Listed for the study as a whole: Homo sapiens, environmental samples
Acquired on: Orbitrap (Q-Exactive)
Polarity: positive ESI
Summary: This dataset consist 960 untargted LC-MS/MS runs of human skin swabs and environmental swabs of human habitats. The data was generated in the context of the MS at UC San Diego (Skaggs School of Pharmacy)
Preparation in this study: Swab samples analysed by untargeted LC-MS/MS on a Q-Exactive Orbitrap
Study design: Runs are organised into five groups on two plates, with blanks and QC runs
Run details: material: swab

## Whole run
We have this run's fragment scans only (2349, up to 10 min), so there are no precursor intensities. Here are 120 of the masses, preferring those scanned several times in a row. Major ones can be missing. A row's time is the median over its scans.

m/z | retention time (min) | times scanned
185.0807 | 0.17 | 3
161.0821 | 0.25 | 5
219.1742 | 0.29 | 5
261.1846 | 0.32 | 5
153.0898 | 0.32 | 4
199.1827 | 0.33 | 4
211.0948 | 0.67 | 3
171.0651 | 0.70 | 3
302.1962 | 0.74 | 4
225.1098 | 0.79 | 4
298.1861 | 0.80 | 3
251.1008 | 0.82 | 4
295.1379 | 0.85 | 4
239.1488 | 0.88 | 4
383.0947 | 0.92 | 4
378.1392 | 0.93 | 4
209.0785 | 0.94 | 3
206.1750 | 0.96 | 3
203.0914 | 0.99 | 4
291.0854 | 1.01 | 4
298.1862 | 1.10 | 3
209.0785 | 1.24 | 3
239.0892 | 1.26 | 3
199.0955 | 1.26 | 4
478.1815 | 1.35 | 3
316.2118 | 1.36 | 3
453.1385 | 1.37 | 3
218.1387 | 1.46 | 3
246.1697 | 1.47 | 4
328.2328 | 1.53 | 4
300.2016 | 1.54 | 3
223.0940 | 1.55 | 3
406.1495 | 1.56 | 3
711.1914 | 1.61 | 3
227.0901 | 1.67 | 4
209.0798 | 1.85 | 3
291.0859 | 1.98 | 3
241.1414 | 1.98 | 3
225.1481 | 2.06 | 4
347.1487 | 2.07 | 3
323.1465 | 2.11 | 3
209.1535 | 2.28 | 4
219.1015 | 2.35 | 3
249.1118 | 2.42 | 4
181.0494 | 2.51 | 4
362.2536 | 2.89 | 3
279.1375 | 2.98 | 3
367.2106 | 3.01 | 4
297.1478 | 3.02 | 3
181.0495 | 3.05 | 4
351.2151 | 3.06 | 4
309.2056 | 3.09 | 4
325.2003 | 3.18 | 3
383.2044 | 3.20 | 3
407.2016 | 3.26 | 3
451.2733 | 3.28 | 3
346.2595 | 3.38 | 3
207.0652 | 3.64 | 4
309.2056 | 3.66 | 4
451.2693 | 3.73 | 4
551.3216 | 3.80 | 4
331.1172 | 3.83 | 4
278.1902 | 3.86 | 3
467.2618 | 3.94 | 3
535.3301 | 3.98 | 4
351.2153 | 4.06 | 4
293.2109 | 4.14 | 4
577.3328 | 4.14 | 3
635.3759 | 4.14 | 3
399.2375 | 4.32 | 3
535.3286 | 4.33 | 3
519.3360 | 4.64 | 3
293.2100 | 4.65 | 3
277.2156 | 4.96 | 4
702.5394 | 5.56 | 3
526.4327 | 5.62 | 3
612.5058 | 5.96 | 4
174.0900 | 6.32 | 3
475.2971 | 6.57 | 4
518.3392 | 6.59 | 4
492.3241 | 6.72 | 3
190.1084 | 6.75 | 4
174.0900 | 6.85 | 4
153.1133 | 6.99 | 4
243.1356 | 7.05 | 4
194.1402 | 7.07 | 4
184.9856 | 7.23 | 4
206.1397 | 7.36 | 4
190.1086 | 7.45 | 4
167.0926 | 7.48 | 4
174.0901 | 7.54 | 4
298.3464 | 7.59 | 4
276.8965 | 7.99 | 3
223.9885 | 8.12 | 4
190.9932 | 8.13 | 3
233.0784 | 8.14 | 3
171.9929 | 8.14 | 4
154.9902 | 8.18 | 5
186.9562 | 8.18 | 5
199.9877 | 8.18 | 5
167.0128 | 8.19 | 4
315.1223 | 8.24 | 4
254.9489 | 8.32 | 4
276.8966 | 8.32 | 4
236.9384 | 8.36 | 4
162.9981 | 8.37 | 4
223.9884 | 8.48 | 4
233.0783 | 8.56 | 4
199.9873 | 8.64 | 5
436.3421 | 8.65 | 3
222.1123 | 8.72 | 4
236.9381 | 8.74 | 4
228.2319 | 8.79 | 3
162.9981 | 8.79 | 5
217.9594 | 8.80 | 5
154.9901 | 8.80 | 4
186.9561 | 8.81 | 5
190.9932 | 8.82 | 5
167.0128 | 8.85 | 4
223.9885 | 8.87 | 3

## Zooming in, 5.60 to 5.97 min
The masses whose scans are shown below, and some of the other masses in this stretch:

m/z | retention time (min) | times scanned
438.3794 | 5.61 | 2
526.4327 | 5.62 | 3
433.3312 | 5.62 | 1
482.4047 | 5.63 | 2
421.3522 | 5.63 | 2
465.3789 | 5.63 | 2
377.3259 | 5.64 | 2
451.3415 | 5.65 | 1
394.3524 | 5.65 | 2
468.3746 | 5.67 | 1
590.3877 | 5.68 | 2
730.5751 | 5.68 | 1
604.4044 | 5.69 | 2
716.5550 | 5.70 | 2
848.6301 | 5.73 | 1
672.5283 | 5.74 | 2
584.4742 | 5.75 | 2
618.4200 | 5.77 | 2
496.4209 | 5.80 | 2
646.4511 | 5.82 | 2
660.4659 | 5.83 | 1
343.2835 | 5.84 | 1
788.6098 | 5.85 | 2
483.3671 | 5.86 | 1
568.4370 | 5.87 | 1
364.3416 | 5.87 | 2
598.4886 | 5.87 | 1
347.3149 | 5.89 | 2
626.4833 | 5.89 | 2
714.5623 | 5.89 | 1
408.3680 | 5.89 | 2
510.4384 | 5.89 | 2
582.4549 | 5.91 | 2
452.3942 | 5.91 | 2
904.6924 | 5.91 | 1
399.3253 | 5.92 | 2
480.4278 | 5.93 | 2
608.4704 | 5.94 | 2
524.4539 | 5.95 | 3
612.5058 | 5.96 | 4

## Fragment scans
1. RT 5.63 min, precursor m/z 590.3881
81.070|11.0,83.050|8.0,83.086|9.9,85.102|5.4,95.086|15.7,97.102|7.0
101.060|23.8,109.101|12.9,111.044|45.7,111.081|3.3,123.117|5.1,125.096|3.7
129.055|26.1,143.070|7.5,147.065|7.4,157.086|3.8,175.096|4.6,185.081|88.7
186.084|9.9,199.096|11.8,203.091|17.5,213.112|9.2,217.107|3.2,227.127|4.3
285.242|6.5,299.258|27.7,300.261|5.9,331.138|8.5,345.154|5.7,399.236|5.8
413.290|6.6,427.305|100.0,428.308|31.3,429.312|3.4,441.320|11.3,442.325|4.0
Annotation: Best ion formula, uncertain: C30H56NO10+.
Annotated peaks:
  81.070: C6H9+
  83.050: C5H7O+
  83.086: C6H11+
  85.102: C6H13+
  95.086: C7H11+
  97.102: C7H13+
  101.060: C5H9O2+
  109.101: C8H13+
  111.044: C6H7O2+
  123.117: C9H15+
  129.055: C6H9O3+
  143.070: C7H11O3+
  147.065: C6H11O4+
  175.096: C8H15O4+
  185.081: C9H13O4+
  199.096: C10H15O4+
  203.091: C9H15O5+
  213.112: C11H17O4+
  227.127: C12H19O4+
  285.242: C17H33O3+
  299.258: C18H35O3+
  331.138: C15H23O8+
  345.154: C16H25O8+
  399.236: C21H35O7+ loss of C9H21NO3
  413.290: C23H41O6+ loss of C7H15NO4
  427.305: C24H43O6+ loss of C6H13NO4
  441.320: C25H45O6+ loss of C5H11NO4

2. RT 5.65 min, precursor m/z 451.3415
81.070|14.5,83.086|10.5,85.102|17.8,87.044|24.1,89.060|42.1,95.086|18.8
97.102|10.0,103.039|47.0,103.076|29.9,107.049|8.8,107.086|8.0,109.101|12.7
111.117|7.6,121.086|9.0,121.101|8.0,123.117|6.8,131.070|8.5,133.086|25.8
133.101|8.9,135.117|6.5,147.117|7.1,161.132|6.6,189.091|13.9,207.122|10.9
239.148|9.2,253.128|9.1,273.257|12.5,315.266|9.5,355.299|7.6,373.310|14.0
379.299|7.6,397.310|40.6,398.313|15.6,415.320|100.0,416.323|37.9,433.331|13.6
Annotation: The ion is C27H47O5+.
Annotated peaks:
  81.070: C6H9+
  83.086: C6H11+
  85.102: C6H13+
  87.044: C4H7O2+
  95.086: C7H11+
  97.102: C7H13+
  103.039: C4H7O3+
  103.076: C5H11O2+
  107.049: C7H7O+
  107.086: C8H11+
  109.101: C8H13+
  111.117: C8H15+
  121.086: C5H13O3+
  121.101: C9H13+
  123.117: C9H15+
  131.070: C6H11O3+
  133.101: C10H13+
  135.117: C10H15+
  147.117: C11H15+
  161.132: C12H17+
  189.091: C12H13O2+
  207.122: C9H19O5+
  273.257: C20H33+ loss of C7H14O5
  355.299: C25H39O+
  373.310: C25H41O2+ loss of C2H6O3
  379.299: C27H39O+
  397.310: C27H41O2+ loss of 3 H2O
  415.320: C27H43O3+ loss of 2 H2O
  433.331: C27H45O4+ loss of H2O

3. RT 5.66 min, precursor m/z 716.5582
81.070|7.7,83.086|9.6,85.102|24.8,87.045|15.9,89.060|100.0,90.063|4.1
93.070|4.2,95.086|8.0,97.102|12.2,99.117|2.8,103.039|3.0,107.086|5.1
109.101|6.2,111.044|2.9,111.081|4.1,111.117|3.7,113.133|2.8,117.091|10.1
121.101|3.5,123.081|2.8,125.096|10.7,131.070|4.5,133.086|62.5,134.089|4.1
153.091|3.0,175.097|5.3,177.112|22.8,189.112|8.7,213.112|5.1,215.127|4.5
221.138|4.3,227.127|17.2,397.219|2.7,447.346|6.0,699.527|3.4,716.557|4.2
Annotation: By mass alone: 133.086 C6H13O3+, 117.091 C6H13O2+, 109.101 C8H13+, 107.086 C8H11+, 97.102 C7H13+, 95.086 C7H11+, 89.060 C4H9O2+, 87.045 C4H7O2+, 85.102 C6H13+, 83.086 C6H11+, 81.070 C6H9+. Possible markers: 133.086 (polyethylene glycol unit), 89.060 (polyethylene glycol unit). Formula: undetermined. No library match.

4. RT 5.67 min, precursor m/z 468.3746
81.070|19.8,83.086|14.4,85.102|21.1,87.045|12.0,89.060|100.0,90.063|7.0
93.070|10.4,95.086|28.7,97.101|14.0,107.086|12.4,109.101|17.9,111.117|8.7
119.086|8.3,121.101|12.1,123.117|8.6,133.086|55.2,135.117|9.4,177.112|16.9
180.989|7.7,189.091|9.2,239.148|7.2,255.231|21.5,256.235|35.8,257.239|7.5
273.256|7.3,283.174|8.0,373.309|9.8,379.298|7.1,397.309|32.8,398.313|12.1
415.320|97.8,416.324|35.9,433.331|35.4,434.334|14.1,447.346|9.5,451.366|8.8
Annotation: By mass alone: 135.117 C10H15+, 133.086 C6H13O3+, 123.117 C9H15+, 121.101 C9H13+, 119.086 C9H11+, 111.117 C8H15+, 109.101 C8H13+, 107.086 C8H11+, 97.101 C7H13+, 95.086 C7H11+, 93.070 C7H9+, 89.060 C4H9O2+, 87.045 C4H7O2+, 85.102 C6H13+, 83.086 C6H11+, 81.070 C6H9+. Possible markers: 133.086 (polyethylene glycol unit), 89.060 (polyethylene glycol unit). Formula: undetermined. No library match.

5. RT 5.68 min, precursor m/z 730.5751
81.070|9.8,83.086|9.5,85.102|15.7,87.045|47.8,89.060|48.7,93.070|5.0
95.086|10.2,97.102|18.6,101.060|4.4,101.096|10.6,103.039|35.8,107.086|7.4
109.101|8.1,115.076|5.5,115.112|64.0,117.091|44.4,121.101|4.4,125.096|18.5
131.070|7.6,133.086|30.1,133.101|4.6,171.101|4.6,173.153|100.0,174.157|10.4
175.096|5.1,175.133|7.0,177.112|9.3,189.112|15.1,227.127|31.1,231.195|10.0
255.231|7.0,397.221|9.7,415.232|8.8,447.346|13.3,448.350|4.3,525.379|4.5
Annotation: By mass alone: 133.086 C6H13O3+, 131.070 C6H11O3+, 117.091 C6H13O2+, 115.112 C7H15O+, 115.076 C6H11O2+, 109.101 C8H13+, 107.086 C8H11+, 103.039 C4H7O3+, 101.096 C6H13O+, 97.102 C7H13+, 95.086 C7H11+, 93.070 C7H9+, 89.060 C4H9O2+, 87.045 C4H7O2+, 85.102 C6H13+, 83.086 C6H11+, 81.070 C6H9+. Possible markers: 133.086 (polyethylene glycol unit), 89.060 (polyethylene glycol unit). Formula: undetermined. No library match.

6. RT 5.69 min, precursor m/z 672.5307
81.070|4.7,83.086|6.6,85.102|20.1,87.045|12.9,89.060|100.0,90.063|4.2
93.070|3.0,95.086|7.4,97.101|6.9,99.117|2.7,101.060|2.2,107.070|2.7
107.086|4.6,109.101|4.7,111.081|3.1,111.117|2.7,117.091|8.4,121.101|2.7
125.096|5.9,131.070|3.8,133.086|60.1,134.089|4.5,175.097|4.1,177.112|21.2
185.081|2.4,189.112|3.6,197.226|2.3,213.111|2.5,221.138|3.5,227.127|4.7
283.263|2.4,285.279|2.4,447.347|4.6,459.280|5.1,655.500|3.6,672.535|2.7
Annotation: By mass alone: 133.086 C6H13O3+, 117.091 C6H13O2+, 97.101 C7H13+, 95.086 C7H11+, 89.060 C4H9O2+, 87.045 C4H7O2+, 85.102 C6H13+, 83.086 C6H11+. Possible markers: 133.086 (polyethylene glycol unit), 89.060 (polyethylene glycol unit). Formula: undetermined. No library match.

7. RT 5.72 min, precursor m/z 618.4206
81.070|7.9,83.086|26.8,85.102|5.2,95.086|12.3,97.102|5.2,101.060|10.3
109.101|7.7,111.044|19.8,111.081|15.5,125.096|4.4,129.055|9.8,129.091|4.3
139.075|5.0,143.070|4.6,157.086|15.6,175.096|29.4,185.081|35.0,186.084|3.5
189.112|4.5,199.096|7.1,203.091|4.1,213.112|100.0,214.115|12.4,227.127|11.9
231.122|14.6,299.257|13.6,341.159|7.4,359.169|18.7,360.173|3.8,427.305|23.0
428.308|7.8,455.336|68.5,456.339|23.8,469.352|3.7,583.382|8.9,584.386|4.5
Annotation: C32H60NO10+; most likely C32H56O10 as [M+NH4]+. No structure assigned. This scan alone may not settle the call.
Structure candidates for C32H56O10 [M+NH4]+, most likely first:
  CCCCCCCCCc1ccc(OCCOCCOCCOCCOCCOCCOCCOCCC(=O)O)cc1: 27%
  something else: 73%
Annotated peaks:
  81.070: C6H9+
  83.086: C6H11+
  85.102: C6H13+
  95.086: C7H11+
  97.102: C7H13+
  101.060: C5H9O2+
  109.101: C8H13+
  111.044: C6H7O2+
  111.081: C7H11O+
  129.055: C6H9O3+
  129.091: C7H13O2+
  139.075: C8H11O2+
  143.070: C7H11O3+
  157.086: C8H13O3+
  175.096: C8H15O4+
  185.081: C9H13O4+
  189.112: C9H17O4+
  199.096: C10H15O4+
  203.091: C9H15O5+
  213.112: C11H17O4+
  227.127: C12H19O4+
  231.122: C11H19O5+
  299.257: C18H35O3+
  359.169: C17H27O8+
  427.305: C24H43O6+ loss of C8H17NO4
  455.336: C26H47O6+ loss of C6H13NO4
  583.382: C32H55O9+ loss of H2O + NH3

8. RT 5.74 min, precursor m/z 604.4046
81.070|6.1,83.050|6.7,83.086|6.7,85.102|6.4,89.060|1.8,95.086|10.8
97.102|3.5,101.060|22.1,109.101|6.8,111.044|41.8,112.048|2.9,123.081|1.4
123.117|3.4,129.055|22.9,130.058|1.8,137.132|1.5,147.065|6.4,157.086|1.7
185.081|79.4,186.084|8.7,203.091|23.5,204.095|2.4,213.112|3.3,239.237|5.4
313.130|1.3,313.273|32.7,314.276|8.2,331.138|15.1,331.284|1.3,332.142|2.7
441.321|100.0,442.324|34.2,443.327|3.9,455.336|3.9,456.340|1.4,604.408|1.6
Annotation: Best ion formula, uncertain: C31H58NO10+.
Annotated peaks:
  81.070: C6H9+
  83.050: C5H7O+
  83.086: C6H11+
  85.102: C6H13+
  95.086: C7H11+
  101.060: C5H9O2+
  109.101: C8H13+
  111.044: C6H7O2+
  129.055: C6H9O3+
  147.065: C6H11O4+
  185.081: C9H13O4+
  203.091: C9H15O5+
  239.237: C16H31O+
  313.273: C19H37O3+
  331.138: C15H23O8+
  441.321: C25H45O6+ loss of C6H13NO4
  604.408: precursor

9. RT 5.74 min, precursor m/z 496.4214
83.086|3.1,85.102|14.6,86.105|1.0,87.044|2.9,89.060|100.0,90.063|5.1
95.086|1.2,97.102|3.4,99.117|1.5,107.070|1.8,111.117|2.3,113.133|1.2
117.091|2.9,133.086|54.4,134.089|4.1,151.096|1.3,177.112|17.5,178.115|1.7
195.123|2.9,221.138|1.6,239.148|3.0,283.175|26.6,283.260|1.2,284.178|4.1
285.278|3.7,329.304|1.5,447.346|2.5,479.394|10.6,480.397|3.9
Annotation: C26H58NO7+; most likely C26H54O7 as [M+NH4]+. No structure assigned.
Annotated peaks:
  85.102: C6H13+
  283.175: C12H27O7+
  479.394: C26H55O7+ loss of NH3

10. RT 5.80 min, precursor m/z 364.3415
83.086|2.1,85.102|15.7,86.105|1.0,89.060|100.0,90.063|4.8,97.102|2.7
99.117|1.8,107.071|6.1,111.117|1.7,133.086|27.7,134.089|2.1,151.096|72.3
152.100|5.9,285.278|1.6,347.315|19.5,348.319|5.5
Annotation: Tentatively 2-[2-(2-tetradecoxyethoxy)ethoxy]ethanol, CCCCCCCCCCCCCCOCCOCCOCCO or a related isomer (C20H42O4, [M+NH4]+).
Annotated peaks:
  85.102: C6H13+
  107.071: C4H11O3+
  151.096: C6H15O4+
  347.315: C20H43O4+ loss of NH3

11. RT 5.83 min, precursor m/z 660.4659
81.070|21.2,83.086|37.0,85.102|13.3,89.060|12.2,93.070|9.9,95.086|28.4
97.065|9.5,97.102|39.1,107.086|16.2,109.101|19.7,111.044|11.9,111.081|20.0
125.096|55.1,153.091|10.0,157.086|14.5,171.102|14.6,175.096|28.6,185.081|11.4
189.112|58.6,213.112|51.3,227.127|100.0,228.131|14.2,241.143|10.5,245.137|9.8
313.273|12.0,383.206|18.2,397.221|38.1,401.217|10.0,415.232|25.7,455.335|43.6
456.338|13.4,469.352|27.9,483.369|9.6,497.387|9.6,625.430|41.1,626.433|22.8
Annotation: C35H66NO10+; most likely C35H62O10 as [M+NH4]+. No structure assigned.
Annotated peaks:
  81.070: C6H9+
  83.086: C6H11+
  85.102: C6H13+
  93.070: C7H9+
  95.086: C7H11+
  97.065: C6H9O+
  97.102: C7H13+
  107.086: C8H11+
  109.101: C8H13+
  111.044: C6H7O2+
  111.081: C7H11O+
  153.091: C9H13O2+
  157.086: C8H13O3+
  171.102: C9H15O3+
  175.096: C8H15O4+
  185.081: C9H13O4+
  189.112: C9H17O4+
  213.112: C11H17O4+
  227.127: C12H19O4+
  241.143: C13H21O4+
  245.137: C12H21O5+
  313.273: C19H37O3+
  401.217: C20H33O8+
  415.232: C21H35O8+
  455.335: C26H47O6+
  469.352: C27H49O6+ loss of C8H17NO4
  483.369: C28H51O6+ loss of C7H15NO4
  625.430: C35H61O9+ loss of H2O + NH3

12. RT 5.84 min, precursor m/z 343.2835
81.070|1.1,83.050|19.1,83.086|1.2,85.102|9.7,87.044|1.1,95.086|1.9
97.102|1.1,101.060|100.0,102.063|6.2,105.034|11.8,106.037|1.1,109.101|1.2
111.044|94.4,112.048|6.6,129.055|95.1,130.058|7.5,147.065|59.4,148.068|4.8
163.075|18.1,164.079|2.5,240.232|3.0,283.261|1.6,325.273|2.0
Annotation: C20H39O4+; most likely C20H38O4 as [M+H]+. No structure assigned. Class: Fatty Acyls.
Structure candidates for C20H38O4 [M+H]+, most likely first:
  6-oxo-6-tetradecoxyhexanoic acid, CCCCCCCCCCCCCCOC(=O)CCCCC(=O)O: 45%
  6-(12-methyltridecoxy)-6-oxohexanoic acid, CC(C)CCCCCCCCCCCOC(=O)CCCCC(=O)O: 5%
  something else: 50%
Annotated peaks:
  83.050: C5H7O+
  85.102: C6H13+
  101.060: C5H9O2+
  105.034: C7H5O+
  111.044: C6H7O2+
  129.055: C6H9O3+
  147.065: C6H11O4+ loss of C14H28

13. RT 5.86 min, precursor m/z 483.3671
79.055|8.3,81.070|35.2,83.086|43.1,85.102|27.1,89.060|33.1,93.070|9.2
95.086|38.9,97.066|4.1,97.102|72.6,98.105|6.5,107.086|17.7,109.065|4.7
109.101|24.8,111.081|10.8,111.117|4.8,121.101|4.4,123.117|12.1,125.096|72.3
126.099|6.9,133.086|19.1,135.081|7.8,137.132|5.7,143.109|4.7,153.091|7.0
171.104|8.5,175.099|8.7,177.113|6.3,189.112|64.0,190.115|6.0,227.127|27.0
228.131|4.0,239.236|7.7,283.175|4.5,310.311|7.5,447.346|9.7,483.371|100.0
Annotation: Neutral losses: 2 H2O to 447.346. Formula candidates: C28H51O6+ 0.87. Top candidate: [M+H]+ of C28H50O6. Assuming C28H51O6+: fragments: 447.346 C28H47O4+, 239.236 C16H31O+, 227.127 C12H19O4+, 189.112 C9H17O4+, 153.091 C9H13O2+, 137.132 C10H17+, 135.081 C9H11O+, 123.117 C9H15+, 121.101 C9H13+, 111.117 C8H15+, 111.081 C7H11O+, 109.101 C8H13+, 109.065 C7H9O+, 107.086 C8H11+, 97.102 C7H13+, 95.086 C7H11+, 93.070 C7H9+, 85.102 C6H13+, 83.086 C6H11+, 81.070 C6H9+, 79.055 C6H7+. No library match.

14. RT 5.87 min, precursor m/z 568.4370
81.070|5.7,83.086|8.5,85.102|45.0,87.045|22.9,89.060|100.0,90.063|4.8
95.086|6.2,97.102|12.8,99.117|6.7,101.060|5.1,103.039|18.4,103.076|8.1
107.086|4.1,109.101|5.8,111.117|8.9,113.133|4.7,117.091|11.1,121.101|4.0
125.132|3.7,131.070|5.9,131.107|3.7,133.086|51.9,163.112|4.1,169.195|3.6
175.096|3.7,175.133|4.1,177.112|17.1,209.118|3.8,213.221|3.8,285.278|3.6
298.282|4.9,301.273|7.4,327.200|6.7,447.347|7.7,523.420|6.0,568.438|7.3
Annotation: By mass alone: 133.086 C6H13O3+, 131.070 C6H11O3+, 117.091 C6H13O2+, 111.117 C8H15+, 109.101 C8H13+, 103.076 C5H11O2+, 103.039 C4H7O3+, 101.060 C5H9O2+, 99.117 C7H15+, 97.102 C7H13+, 95.086 C7H11+, 89.060 C4H9O2+, 87.045 C4H7O2+, 85.102 C6H13+, 83.086 C6H11+, 81.070 C6H9+. Possible markers: 133.086 (polyethylene glycol unit), 89.060 (polyethylene glycol unit). Formula: undetermined. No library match.

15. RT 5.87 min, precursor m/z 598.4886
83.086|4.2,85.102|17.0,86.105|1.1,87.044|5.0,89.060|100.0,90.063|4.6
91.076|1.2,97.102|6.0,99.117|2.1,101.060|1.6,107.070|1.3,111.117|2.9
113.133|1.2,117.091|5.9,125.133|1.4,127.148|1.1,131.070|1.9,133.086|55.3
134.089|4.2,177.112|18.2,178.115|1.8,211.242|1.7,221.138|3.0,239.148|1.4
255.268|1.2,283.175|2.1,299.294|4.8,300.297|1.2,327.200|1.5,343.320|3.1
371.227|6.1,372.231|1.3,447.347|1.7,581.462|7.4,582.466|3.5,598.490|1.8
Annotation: Tentatively CCCCCCCCCCCCCCCOCCOCCOCCOCCOCCOCCOCCOCCO or a related isomer (C31H64O9, [M+NH4]+). Class: Organooxygen compounds.
Annotated peaks:
  83.086: C6H11+
  85.102: C6H13+
  87.044: C4H7O2+
  97.102: C7H13+
  117.091: C6H13O2+
  299.294: C19H39O2+
  371.227: C16H35O9+
  581.462: C31H65O9+ loss of NH3
  598.490: precursor

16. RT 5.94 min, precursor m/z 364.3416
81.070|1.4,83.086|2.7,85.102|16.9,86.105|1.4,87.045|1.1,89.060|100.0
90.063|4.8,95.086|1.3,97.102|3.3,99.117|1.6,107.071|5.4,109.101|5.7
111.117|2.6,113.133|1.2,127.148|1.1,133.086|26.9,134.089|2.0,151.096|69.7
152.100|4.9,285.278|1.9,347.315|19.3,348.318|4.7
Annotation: Tentatively 2-[2-(2-tetradecoxyethoxy)ethoxy]ethanol, CCCCCCCCCCCCCCOCCOCCOCCO or a related isomer (C20H42O4, [M+NH4]+).
Annotated peaks:
  85.102: C6H13+
  107.071: C4H11O3+
  109.101: C8H13+
  151.096: C6H15O4+
  347.315: C20H43O4+ loss of NH3

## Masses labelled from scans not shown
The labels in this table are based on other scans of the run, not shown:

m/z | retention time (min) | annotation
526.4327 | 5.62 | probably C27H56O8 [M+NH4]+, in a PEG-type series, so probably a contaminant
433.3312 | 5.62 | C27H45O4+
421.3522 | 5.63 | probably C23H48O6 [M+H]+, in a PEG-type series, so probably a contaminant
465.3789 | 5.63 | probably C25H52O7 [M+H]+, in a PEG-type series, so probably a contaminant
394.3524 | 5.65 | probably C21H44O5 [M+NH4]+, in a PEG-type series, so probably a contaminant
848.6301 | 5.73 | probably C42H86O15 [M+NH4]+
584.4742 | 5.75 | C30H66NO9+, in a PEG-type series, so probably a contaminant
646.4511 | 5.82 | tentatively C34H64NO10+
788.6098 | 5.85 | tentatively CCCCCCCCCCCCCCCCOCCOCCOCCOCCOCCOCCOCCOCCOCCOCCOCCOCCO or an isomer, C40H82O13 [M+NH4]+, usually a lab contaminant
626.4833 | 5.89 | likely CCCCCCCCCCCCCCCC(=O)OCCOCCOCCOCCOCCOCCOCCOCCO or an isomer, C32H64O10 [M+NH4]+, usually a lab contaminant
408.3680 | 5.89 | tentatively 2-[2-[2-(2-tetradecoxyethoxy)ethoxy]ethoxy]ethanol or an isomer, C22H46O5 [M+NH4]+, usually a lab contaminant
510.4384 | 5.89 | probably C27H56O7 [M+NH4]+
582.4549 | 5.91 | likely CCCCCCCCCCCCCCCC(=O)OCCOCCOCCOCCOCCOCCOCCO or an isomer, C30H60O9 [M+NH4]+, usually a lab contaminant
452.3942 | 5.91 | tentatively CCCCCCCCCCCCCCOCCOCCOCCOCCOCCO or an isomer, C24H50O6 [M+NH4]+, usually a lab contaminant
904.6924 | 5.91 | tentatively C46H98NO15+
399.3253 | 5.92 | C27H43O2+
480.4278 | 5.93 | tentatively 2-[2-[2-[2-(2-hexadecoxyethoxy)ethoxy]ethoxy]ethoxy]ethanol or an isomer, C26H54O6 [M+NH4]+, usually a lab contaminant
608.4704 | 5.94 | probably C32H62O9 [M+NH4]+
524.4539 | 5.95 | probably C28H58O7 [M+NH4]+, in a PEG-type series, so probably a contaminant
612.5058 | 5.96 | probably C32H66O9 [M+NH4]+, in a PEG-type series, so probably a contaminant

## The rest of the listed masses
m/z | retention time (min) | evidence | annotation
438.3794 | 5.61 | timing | probably [M+NH4]+ of the molecule that gives 421.3522 (C23H48O6), in a PEG-type series, so probably a contaminant
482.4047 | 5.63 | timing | probably [M+NH4]+ of the molecule that gives 465.3789 (C25H52O7), in a PEG-type series, so probably a contaminant
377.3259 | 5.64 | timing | probably [M+H]+ of the molecule that gives 394.3524 (C21H44O5), in a PEG-type series, so probably a contaminant
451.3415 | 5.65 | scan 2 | C27H47O5+
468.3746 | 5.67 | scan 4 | no label
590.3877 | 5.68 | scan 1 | tentatively C30H56NO10+
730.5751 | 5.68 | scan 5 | no label
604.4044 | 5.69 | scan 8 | tentatively C31H58NO10+
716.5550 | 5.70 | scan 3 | no label
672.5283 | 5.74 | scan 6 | no label
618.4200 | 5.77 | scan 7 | probably C32H56O10 [M+NH4]+
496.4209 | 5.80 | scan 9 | probably C26H54O7 [M+NH4]+, in a PEG-type series, so probably a contaminant
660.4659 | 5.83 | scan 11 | probably C35H62O10 [M+NH4]+
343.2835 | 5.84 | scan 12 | probably C20H38O4 [M+H]+
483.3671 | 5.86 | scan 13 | no label
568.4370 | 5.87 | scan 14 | no label
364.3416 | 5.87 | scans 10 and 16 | tentatively 2-[2-(2-tetradecoxyethoxy)ethoxy]ethanol or an isomer, C20H42O4 [M+NH4]+, usually a lab contaminant
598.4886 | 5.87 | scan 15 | tentatively CCCCCCCCCCCCCCCOCCOCCOCCOCCOCCOCCOCCOCCO or an isomer, C31H64O9 [M+NH4]+, usually a lab contaminant
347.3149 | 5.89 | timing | probably [M+H]+ of the molecule that gives 364.3416 (tentatively 2-[2-(2-tetradecoxyethoxy)ethoxy]ethanol or an isomer), usually a lab contaminant
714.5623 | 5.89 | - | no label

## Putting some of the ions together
- At 5.63 min, 2 masses probably come from one molecule, C23H48O6, in a PEG-type series, so probably a contaminant: 421.3522 [M+H]+ and 438.3794 [M+NH4]+.
- At 5.63 min, 2 masses probably come from one molecule, C25H52O7, in a PEG-type series, so probably a contaminant: 465.3789 [M+H]+ and 482.4047 [M+NH4]+.
- At 5.65 min, 2 masses probably come from one molecule, C21H44O5, in a PEG-type series, so probably a contaminant: 394.3524 [M+NH4]+ and 377.3259 [M+H]+.
- At 5.87 min, 2 masses probably come from one molecule, tentatively 2-[2-(2-tetradecoxyethoxy)ethoxy]ethanol or an isomer (C20H42O4), usually a lab contaminant: 364.3416 [M+NH4]+ and 347.3149 [M+H]+.